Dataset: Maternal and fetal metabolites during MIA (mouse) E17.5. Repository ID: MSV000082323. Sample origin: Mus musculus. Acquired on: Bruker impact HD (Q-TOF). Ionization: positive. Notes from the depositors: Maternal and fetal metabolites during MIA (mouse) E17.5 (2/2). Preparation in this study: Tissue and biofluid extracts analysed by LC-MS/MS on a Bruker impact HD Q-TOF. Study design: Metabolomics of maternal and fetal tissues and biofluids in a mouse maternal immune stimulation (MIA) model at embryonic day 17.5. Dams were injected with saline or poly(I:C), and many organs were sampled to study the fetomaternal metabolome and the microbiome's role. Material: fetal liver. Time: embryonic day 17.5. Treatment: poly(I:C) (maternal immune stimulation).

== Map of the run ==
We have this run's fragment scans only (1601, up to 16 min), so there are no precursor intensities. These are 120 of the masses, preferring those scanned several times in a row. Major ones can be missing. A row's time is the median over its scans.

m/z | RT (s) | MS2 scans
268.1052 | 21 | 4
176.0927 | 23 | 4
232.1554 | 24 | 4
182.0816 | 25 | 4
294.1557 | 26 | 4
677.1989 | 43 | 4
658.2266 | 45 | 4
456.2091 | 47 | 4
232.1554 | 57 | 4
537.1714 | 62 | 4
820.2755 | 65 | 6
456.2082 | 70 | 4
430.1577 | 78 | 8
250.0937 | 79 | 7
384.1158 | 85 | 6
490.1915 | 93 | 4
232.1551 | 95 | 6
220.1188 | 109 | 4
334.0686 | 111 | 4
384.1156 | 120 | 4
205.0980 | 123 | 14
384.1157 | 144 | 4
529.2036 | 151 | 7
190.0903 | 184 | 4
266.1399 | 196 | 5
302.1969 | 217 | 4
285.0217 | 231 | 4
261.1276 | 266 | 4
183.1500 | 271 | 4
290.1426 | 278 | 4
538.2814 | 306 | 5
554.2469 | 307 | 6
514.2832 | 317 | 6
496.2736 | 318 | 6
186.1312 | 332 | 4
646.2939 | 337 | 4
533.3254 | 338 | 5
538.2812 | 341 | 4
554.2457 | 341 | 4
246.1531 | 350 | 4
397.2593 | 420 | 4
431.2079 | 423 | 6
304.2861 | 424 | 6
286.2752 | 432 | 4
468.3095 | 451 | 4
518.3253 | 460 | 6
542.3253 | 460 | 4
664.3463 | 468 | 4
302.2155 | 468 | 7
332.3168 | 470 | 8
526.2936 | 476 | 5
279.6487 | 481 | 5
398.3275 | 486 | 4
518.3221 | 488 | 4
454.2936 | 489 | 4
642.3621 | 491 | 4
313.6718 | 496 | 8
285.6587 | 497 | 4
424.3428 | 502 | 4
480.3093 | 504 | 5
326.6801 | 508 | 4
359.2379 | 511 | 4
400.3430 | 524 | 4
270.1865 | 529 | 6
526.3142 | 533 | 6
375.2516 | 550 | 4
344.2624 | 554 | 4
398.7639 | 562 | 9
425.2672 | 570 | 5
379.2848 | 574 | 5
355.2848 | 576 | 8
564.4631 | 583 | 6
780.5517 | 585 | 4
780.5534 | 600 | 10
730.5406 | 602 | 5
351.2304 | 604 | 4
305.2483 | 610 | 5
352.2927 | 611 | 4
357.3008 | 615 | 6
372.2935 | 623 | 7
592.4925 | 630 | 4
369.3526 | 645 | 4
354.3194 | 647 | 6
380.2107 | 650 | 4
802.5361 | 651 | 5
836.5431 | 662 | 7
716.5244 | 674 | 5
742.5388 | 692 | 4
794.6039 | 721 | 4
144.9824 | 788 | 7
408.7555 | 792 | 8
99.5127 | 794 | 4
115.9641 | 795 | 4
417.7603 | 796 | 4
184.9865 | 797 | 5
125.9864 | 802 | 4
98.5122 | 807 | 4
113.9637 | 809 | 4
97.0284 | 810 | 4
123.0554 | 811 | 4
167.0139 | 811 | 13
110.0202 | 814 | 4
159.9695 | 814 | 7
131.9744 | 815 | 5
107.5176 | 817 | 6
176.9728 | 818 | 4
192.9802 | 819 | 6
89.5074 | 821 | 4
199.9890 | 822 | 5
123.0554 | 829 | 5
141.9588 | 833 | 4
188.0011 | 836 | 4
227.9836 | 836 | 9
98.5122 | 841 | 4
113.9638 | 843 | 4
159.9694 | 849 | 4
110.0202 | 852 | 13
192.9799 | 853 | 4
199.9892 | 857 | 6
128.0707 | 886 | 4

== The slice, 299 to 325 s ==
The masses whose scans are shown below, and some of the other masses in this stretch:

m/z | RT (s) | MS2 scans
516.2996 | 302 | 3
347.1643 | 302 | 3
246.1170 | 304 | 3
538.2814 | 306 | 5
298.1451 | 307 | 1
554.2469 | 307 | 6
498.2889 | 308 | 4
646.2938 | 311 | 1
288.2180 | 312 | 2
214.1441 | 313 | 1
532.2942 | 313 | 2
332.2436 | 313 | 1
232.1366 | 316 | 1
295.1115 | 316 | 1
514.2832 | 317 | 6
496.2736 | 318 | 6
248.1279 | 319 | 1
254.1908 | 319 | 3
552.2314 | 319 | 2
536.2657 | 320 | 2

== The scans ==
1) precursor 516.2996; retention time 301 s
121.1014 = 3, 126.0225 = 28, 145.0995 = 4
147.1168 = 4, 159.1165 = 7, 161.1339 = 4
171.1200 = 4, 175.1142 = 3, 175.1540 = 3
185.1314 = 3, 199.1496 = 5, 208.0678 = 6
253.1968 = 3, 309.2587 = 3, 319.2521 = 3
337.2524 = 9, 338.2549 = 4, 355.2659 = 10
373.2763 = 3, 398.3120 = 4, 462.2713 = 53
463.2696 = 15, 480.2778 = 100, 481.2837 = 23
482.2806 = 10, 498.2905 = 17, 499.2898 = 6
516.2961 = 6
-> Assigned ions: 498.2905 C26H44NO6S+, 480.2778 C26H42NO5S+, 463.2696 C23H43O7S+, 337.2524 C24H33O+, 159.1165 C12H15+, 126.0225 C2H8NO3S+. taurohyocholic acid, CC(CCC(=O)NCCS(=O)(=O)O)C1CCC2C3C(O)C(O)C4CC(O)CCC4(C)C3CCC12C or a close isomer (C26H45NO7S, [M+H]+). Confidence 0.94. Likely class: Steroids and steroid derivatives.
Possible structures for C26H45NO7S [M+H]+ (probability): 28% taurohyocholic acid, CC(CCC(=O)NCCS(=O)(=O)O)C1CCC2C3C(O)C(O)C4CC(O)CCC4(C)C3CCC12C | 7% CC(CCC(=O)NCCS(=O)(=O)O)C1CCC2C3CC(O)C4CC(O)CCC4(C)C3CC(O)C12C | 5% CC(CCC(=O)NCCS(=O)(=O)O)C1CCC2C3(O)CCC4CC(O)CCC4(C)C3CC(O)C12C | 60% something else

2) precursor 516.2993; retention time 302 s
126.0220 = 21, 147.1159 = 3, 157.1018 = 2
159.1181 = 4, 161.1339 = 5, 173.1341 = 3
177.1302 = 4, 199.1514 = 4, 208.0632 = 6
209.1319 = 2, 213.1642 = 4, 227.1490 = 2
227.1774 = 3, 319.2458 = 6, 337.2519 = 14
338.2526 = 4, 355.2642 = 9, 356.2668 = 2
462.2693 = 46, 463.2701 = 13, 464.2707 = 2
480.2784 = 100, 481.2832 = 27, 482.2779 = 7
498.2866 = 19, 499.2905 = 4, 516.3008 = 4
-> The precursor loses H2O (water) to 498.2866, H4O2 (two waters) to 480.2784. Neutral formula C26H45NO7S ([M+H]+); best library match taurohyocholic acid, SMILES CC(CCC(=O)NCCS(=O)(=O)O)C1CCC2C3C(O)C(O)C4CC(O)CCC4(C)C3CCC12C. Ambiguous: Taurocholic acid (CC(CCC(=O)NCCS(=O)(=O)O)C1CCC2C3C(O)CC4CC(O)CCC4(C)C3CC(O)C12C) fits too.

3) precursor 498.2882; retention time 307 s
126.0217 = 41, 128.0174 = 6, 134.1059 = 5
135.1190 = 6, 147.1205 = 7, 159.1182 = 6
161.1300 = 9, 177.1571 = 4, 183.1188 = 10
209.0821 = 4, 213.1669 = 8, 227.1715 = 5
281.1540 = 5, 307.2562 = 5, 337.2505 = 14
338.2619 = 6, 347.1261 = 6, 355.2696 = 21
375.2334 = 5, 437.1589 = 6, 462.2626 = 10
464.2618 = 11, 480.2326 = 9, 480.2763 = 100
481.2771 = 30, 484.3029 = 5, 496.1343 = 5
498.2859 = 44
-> Mass differences fit H2O to 480.2763. Fragment formulas: 480.2763 C26H42NO5S+, 213.1669 C13H25S+, 147.1205 C8H19S+, 126.0217 C2H8NO3S+. C26H44NO6S+; most likely C26H43NO6S as [M+H]+. No structure assigned. Confidence 0.77. Likely class: Steroids and steroid derivatives.

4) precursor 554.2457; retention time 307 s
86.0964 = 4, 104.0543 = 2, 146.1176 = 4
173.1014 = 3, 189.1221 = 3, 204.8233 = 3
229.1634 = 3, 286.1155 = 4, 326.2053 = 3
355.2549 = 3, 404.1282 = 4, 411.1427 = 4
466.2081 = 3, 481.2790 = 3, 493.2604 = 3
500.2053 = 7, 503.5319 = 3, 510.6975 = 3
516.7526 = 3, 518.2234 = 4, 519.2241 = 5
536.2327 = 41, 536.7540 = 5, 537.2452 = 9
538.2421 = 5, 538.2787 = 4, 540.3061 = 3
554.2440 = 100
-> Mass differences fit H2O to 536.2327. Fragments with one fitting formula: 86.0964 C5H12N+. Formula: undetermined. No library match.

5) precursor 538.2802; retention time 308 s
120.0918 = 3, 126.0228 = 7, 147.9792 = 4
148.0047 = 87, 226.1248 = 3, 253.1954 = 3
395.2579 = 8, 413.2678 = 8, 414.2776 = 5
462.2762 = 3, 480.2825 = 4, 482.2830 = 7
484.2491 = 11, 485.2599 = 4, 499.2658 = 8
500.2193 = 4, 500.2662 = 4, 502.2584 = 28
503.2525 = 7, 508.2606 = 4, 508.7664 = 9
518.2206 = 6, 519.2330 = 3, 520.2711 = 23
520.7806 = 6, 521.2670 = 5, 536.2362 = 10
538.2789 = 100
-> Elutes with scan 1, and together they fit one molecule, C26H45NO7S, as [M+H]+ there and [M+Na]+ here. From this scan alone: Losses: H2O (water) to 520.2711. C26H45NO7S, [M+Na]+: Taurocholic acid or an isomer (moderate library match). C12C(O)CC3CC(O)CCC3(C)C1CC(O)C1(C)C(C(C)CCC(=O)NCCS(=O)(=O)O)CCC21 The isomer taurohyocholic acid (CC(CCC(=O)NCCS(=O)(=O)O)C1CCC2C3C(O)C(O)C4CC(O)CCC4(C)C3CCC12C) fits about as well.

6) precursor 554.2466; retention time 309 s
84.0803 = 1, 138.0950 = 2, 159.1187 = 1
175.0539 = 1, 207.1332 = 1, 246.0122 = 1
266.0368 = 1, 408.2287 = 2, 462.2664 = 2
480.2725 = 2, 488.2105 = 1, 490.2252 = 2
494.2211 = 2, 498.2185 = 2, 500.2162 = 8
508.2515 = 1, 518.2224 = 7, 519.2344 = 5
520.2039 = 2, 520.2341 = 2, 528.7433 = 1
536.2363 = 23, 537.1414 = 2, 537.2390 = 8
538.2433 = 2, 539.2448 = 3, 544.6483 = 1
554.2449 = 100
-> The ion is best explained as C27H34FN7O3P+.

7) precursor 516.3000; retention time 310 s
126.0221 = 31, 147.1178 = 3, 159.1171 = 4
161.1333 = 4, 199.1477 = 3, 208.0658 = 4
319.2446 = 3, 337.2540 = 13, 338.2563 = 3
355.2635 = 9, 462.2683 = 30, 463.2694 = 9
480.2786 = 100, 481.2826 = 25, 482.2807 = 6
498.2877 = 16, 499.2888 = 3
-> The precursor loses H4O2 (two waters) to 480.2786. C26H45NO7S, seen as [M+H]+. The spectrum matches taurohyocholic acid, CC(CCC(=O)NCCS(=O)(=O)O)C1CCC2C3C(O)C(O)C4CC(O)CCC4(C)C3CCC12C (MSI level 2).

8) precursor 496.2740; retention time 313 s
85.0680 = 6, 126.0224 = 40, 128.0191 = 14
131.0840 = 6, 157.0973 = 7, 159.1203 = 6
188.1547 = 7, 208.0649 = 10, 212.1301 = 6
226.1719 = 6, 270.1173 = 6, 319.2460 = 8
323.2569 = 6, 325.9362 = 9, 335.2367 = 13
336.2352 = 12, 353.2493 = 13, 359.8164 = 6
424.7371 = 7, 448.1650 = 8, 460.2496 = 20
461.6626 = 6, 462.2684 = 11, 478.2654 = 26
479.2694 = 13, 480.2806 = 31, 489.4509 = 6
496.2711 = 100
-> The ion is C26H42NO6S+. Confidence 0.93.

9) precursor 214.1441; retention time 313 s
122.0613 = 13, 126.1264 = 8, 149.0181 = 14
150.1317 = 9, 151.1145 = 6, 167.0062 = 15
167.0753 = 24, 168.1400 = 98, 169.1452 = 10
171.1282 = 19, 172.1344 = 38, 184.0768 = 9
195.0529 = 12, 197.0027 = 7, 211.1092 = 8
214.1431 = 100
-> Mass differences fit C2H2O to 172.1344. C11H20NO3+; most likely C11H19NO3 as [M+H]+. No structure assigned.

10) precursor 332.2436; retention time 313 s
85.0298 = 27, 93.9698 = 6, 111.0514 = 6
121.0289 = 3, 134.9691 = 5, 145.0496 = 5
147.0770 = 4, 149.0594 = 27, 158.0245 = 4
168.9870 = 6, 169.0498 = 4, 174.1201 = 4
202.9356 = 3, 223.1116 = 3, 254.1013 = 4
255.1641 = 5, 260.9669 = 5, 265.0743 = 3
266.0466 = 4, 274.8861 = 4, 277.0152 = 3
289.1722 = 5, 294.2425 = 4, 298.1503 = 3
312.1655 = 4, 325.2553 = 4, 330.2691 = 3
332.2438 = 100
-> Fragments: 169.0498 C8H9O4+, 149.0594 C9H9O2+, 145.0496 C6H9O4+, 121.0289 C7H5O2+. Ion formula probably C17H34NO5+.

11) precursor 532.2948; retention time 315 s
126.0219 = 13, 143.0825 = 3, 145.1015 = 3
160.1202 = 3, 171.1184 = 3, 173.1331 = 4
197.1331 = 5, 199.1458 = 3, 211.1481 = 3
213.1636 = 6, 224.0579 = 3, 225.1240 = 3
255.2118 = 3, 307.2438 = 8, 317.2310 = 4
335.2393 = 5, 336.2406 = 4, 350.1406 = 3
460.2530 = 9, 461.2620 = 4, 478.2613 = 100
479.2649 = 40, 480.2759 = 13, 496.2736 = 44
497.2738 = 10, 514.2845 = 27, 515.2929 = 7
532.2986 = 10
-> Mass differences fit H2O to 514.2845, 2 H2O to 496.2736, 3 H2O to 478.2613. Assigned product ions: 514.2845 C26H44NO7S+, 496.2736 C26H42NO6S+, 478.2613 C26H40NO5S+, 460.2530 C26H38NO4S+, 213.1636 C16H21+, 126.0219 C2H8NO3S+. [M+H]+ of C26H45NO8S; a weak lead is CC(CC(O)C(=O)NCCS(=O)(=O)O)C1CCC2C3C(O)CC4CC(O)CCC4(C)C3CC(O)C12C or something close to it. Confidence 0.51.
Possible structures for C26H45NO8S [M+H]+ (probability): 16% CC(CC(O)C(=O)NCCS(=O)(=O)O)C1CCC2C3C(O)CC4CC(O)CCC4(C)C3CC(O)C12C | 3% CC(CC(O)C(=O)NCCS(=O)(=O)O)C1CC(O)C2C3C(O)CC4CC(O)CCC4(C)C3CCC12C | 81% something else

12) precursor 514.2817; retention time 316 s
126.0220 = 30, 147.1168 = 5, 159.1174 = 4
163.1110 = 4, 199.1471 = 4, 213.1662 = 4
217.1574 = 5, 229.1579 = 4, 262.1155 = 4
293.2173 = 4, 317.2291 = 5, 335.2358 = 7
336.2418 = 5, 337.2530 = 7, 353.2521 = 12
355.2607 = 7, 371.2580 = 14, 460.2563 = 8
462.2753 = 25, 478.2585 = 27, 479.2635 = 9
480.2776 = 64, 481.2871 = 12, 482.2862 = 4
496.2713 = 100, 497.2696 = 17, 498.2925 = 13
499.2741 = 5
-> Comes out with scan 11, and the two masses fit one molecule, C26H45NO8S, as [M+H]+ there and [M+H-H2O]+ here. That would make the ion C26H44NO7S+.

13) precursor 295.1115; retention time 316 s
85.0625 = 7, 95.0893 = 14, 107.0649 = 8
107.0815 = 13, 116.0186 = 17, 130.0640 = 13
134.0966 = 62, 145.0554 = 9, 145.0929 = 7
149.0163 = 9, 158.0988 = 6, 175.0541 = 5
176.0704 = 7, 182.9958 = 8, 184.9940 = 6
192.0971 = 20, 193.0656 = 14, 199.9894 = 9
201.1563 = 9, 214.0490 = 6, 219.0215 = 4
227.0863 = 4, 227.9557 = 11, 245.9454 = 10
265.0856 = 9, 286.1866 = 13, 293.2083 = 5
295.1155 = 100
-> Fragments with one fitting formula: 134.0966 C9H12N+, 107.0815 C3H11N2O2+. Formula candidates: C14H19N2O3S+, score 0.11. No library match.

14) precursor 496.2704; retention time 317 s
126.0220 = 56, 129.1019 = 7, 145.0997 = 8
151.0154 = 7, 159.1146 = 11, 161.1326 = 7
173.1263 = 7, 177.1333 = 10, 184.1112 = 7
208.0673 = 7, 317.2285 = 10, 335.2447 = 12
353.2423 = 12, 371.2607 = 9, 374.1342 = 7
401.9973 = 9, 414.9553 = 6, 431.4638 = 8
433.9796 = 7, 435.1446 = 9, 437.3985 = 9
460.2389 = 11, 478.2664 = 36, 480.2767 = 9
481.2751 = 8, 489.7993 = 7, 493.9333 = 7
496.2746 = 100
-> The ion is C26H42NO6S+. A better scan would help confirm this.

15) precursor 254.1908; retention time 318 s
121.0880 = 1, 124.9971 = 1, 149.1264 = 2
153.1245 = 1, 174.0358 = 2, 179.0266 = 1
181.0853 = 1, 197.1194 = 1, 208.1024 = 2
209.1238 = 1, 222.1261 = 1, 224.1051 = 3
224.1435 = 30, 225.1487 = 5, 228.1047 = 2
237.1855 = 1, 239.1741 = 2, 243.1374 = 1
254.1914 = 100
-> Ion formula probably C18H24N+. Confidence 0.74.

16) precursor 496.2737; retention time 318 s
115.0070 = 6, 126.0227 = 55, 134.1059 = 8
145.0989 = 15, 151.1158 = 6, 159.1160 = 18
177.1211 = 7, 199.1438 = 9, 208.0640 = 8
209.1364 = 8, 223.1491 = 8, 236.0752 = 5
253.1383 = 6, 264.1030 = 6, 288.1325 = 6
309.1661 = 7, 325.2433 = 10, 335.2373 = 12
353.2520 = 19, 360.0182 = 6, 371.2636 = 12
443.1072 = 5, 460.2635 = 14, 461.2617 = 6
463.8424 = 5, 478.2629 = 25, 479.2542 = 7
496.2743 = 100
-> Mass differences fit H2O to 478.2629. Assigned product ions: 478.2629 C26H40NO5S+, 371.2636 C21H39O3S+, 353.2520 C21H37O2S+, 335.2373 C24H31O+, 159.1160 C12H15+, 126.0227 C2H8NO3S+. C26H42NO6S+; most likely C26H41NO6S as [M+H]+. No structure assigned. Confidence 0.72.

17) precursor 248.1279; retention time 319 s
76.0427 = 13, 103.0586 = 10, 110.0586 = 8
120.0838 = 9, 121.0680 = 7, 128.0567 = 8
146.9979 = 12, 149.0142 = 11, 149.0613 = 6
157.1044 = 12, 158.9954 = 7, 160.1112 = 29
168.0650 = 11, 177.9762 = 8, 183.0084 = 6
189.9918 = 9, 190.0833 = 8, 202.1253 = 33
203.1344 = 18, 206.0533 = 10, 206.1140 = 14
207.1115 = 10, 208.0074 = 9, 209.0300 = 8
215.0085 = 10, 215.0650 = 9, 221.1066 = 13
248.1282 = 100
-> Assigned product ions: 168.0650 C8H10NO3+, 160.1112 C11H14N+. Ion formula probably C14H18NO3+.

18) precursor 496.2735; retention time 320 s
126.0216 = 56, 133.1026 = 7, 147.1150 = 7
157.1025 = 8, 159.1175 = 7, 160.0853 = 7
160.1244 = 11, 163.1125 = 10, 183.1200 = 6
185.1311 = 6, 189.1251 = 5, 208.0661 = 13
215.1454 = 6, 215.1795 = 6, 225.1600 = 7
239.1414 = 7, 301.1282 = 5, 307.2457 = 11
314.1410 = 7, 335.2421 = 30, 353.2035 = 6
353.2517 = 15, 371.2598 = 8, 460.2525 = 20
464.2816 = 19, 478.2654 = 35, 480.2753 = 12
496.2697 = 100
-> Assigned ions: 478.2654 C26H40NO5S+, 460.2525 C26H38NO4S+, 126.0216 C2H8NO3S+. The ion is C26H42NO6S+. Confidence 0.92.

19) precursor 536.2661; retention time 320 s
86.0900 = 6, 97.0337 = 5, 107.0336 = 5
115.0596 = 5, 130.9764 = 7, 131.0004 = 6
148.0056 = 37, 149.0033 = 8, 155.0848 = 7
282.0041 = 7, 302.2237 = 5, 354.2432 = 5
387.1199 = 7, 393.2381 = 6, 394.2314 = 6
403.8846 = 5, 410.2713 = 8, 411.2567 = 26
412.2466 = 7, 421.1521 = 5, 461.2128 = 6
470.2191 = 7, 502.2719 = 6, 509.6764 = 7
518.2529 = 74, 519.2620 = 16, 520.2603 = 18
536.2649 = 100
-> Fragment formulas: 518.2529 C26H41NNaO6S+, 155.0848 C12H11+, 149.0033 C6H6NaOS+, 148.0056 C4H6NO3S+, 130.9764 C2H4NaO3S+, 107.0336 C3H7O4+. C26H43NNaO7S+; most likely C26H43NO7S as [M+Na]+. No structure assigned. Confidence 0.95.

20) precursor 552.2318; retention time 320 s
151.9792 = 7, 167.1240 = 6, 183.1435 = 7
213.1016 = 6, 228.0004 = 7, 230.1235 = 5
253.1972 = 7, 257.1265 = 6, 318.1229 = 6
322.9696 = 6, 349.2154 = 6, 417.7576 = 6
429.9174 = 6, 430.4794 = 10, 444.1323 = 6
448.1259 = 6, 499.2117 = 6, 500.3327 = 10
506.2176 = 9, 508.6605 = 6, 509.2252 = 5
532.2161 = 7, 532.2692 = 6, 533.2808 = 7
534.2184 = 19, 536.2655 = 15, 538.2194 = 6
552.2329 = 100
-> Mass differences fit H2O to 534.2184, HNCO to 509.2252. Formula: undetermined. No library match.

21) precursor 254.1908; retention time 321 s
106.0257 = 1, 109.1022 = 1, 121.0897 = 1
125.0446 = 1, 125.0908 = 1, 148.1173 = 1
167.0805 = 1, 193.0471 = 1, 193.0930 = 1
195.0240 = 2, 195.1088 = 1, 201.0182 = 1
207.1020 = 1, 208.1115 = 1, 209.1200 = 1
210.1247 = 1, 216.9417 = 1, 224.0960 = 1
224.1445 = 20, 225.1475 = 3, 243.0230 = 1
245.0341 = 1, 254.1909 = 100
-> Ion formula probably C18H24N+. A better scan would help confirm this. Confidence 0.79.

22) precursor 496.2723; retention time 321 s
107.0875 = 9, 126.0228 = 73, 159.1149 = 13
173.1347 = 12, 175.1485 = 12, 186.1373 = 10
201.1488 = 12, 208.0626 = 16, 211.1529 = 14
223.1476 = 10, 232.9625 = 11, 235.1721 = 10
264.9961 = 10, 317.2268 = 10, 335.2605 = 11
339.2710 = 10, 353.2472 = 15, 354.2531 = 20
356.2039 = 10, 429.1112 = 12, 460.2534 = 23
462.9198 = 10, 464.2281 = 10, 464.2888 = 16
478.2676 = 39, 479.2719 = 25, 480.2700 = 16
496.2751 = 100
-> Mass differences fit 2 H2O to 460.2534. Fragment formulas: 460.2534 C26H38NO4S+, 353.2472 C24H33O2+, 208.0626 C7H14NO4S+, 126.0228 C2H8NO3S+. Ion formula probably C26H42NO6S+. Confidence 0.80.
Possible structures for C26H43NO7S [M+H-H2O]+ (probability): 10% 7-oxo-taurodeoxycholate, CC(CCC(=O)NCCS(=O)(=O)O)C1CCC2C3C(=O)CC4CC(O)CCC4(C)C3CC(O)C12C | 90% something else

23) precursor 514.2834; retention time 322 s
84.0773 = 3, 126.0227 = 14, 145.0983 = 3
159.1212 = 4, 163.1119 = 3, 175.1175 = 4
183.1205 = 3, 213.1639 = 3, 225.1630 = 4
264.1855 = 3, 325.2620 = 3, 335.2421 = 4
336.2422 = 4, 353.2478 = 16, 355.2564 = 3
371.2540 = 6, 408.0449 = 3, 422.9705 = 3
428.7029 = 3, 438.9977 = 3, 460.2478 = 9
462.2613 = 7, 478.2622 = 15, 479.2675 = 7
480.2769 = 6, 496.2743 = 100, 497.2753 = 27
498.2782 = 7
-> Appears at about the same time as scan 11, and the two masses fit one molecule, C26H45NO8S, as [M+H]+ there and [M+H-H2O]+ here. That would make the ion C26H44NO7S+.
Possible structures for C26H43NO7S [M+H]+ (probability): 11% CC(CCC(=O)NCCS(=O)(=O)O)C1CCC2C3C(=O)C(O)C4CC(O)CCC4(C)C3CCC12C (in silico) | 9% 7-oxo-taurodeoxycholate, CC(CCC(=O)NCCS(=O)(=O)O)C1CCC2C3C(=O)CC4CC(O)CCC4(C)C3CC(O)C12C | 80% something else

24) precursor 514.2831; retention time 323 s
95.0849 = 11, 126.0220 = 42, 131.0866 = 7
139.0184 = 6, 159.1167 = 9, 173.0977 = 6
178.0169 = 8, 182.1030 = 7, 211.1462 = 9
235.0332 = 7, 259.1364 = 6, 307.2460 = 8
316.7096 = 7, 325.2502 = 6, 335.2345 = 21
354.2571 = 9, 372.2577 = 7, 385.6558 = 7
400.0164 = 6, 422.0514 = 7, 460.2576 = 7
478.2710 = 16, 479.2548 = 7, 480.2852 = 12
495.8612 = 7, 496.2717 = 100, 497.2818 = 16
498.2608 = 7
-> Elutes with scan 11, and the two masses fit one molecule, C26H45NO8S, as [M+H]+ there and [M+H-H2O]+ here. The ion is then C26H44NO7S+.
Possible structures for C26H43NO7S [M+H]+ (probability): 32% 7-oxo-taurodeoxycholate, CC(CCC(=O)NCCS(=O)(=O)O)C1CCC2C3C(=O)CC4CC(O)CCC4(C)C3CC(O)C12C | 3% CC(CCC(=O)NCCS(=O)(=O)O)C1CCC2C3C(O)CC4CC(O)CCC4(C)C3CC(=O)C12C | 65% something else

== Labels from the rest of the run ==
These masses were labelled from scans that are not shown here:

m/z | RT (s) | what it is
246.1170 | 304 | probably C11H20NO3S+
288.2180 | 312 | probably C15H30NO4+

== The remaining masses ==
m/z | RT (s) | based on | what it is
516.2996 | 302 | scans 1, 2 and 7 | taurohyocholic acid or an isomer, C26H45NO7S [M+H]+
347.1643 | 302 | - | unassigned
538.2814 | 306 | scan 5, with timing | tentatively Taurocholic acid or an isomer, C26H45NO7S [M+Na]+, though it may just be [M+Na]+ of the molecule that gives 516.2996 (taurohyocholic acid or an isomer)
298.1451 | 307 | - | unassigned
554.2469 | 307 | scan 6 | C27H34FN7O3P+
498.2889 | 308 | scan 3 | probably C26H43NO6S [M+H]+
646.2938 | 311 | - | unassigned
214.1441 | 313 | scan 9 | probably C11H19NO3 [M+H]+
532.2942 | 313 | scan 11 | tentatively CC(CC(O)C(=O)NCCS(=O)(=O)O)C1CCC2C3C(O)CC4CC(O)CCC4(C)C3CC(O)C12C or an isomer, C26H45NO8S [M+H]+
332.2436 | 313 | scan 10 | tentatively C17H34NO5+
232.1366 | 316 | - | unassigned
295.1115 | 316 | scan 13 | unassigned
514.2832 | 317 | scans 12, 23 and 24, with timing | probably [M+H-H2O]+ of the molecule that gives 532.2942 (C26H45NO8S)
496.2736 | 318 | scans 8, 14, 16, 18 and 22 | probably C26H41NO6S [M+H]+
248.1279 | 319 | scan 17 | tentatively C14H18NO3+
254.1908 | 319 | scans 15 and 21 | tentatively C18H24N+
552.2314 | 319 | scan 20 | unassigned
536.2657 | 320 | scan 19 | probably C26H43NO7S [M+Na]+

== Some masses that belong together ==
- At 313 s, 2 masses probably come from one molecule, tentatively CC(CC(O)C(=O)NCCS(=O)(=O)O)C1CCC2C3C(O)CC4CC(O)CCC4(C)C3CC(O)C12C or an isomer (C26H45NO8S): 532.2942 [M+H]+ and 514.2832 [M+H-H2O]+.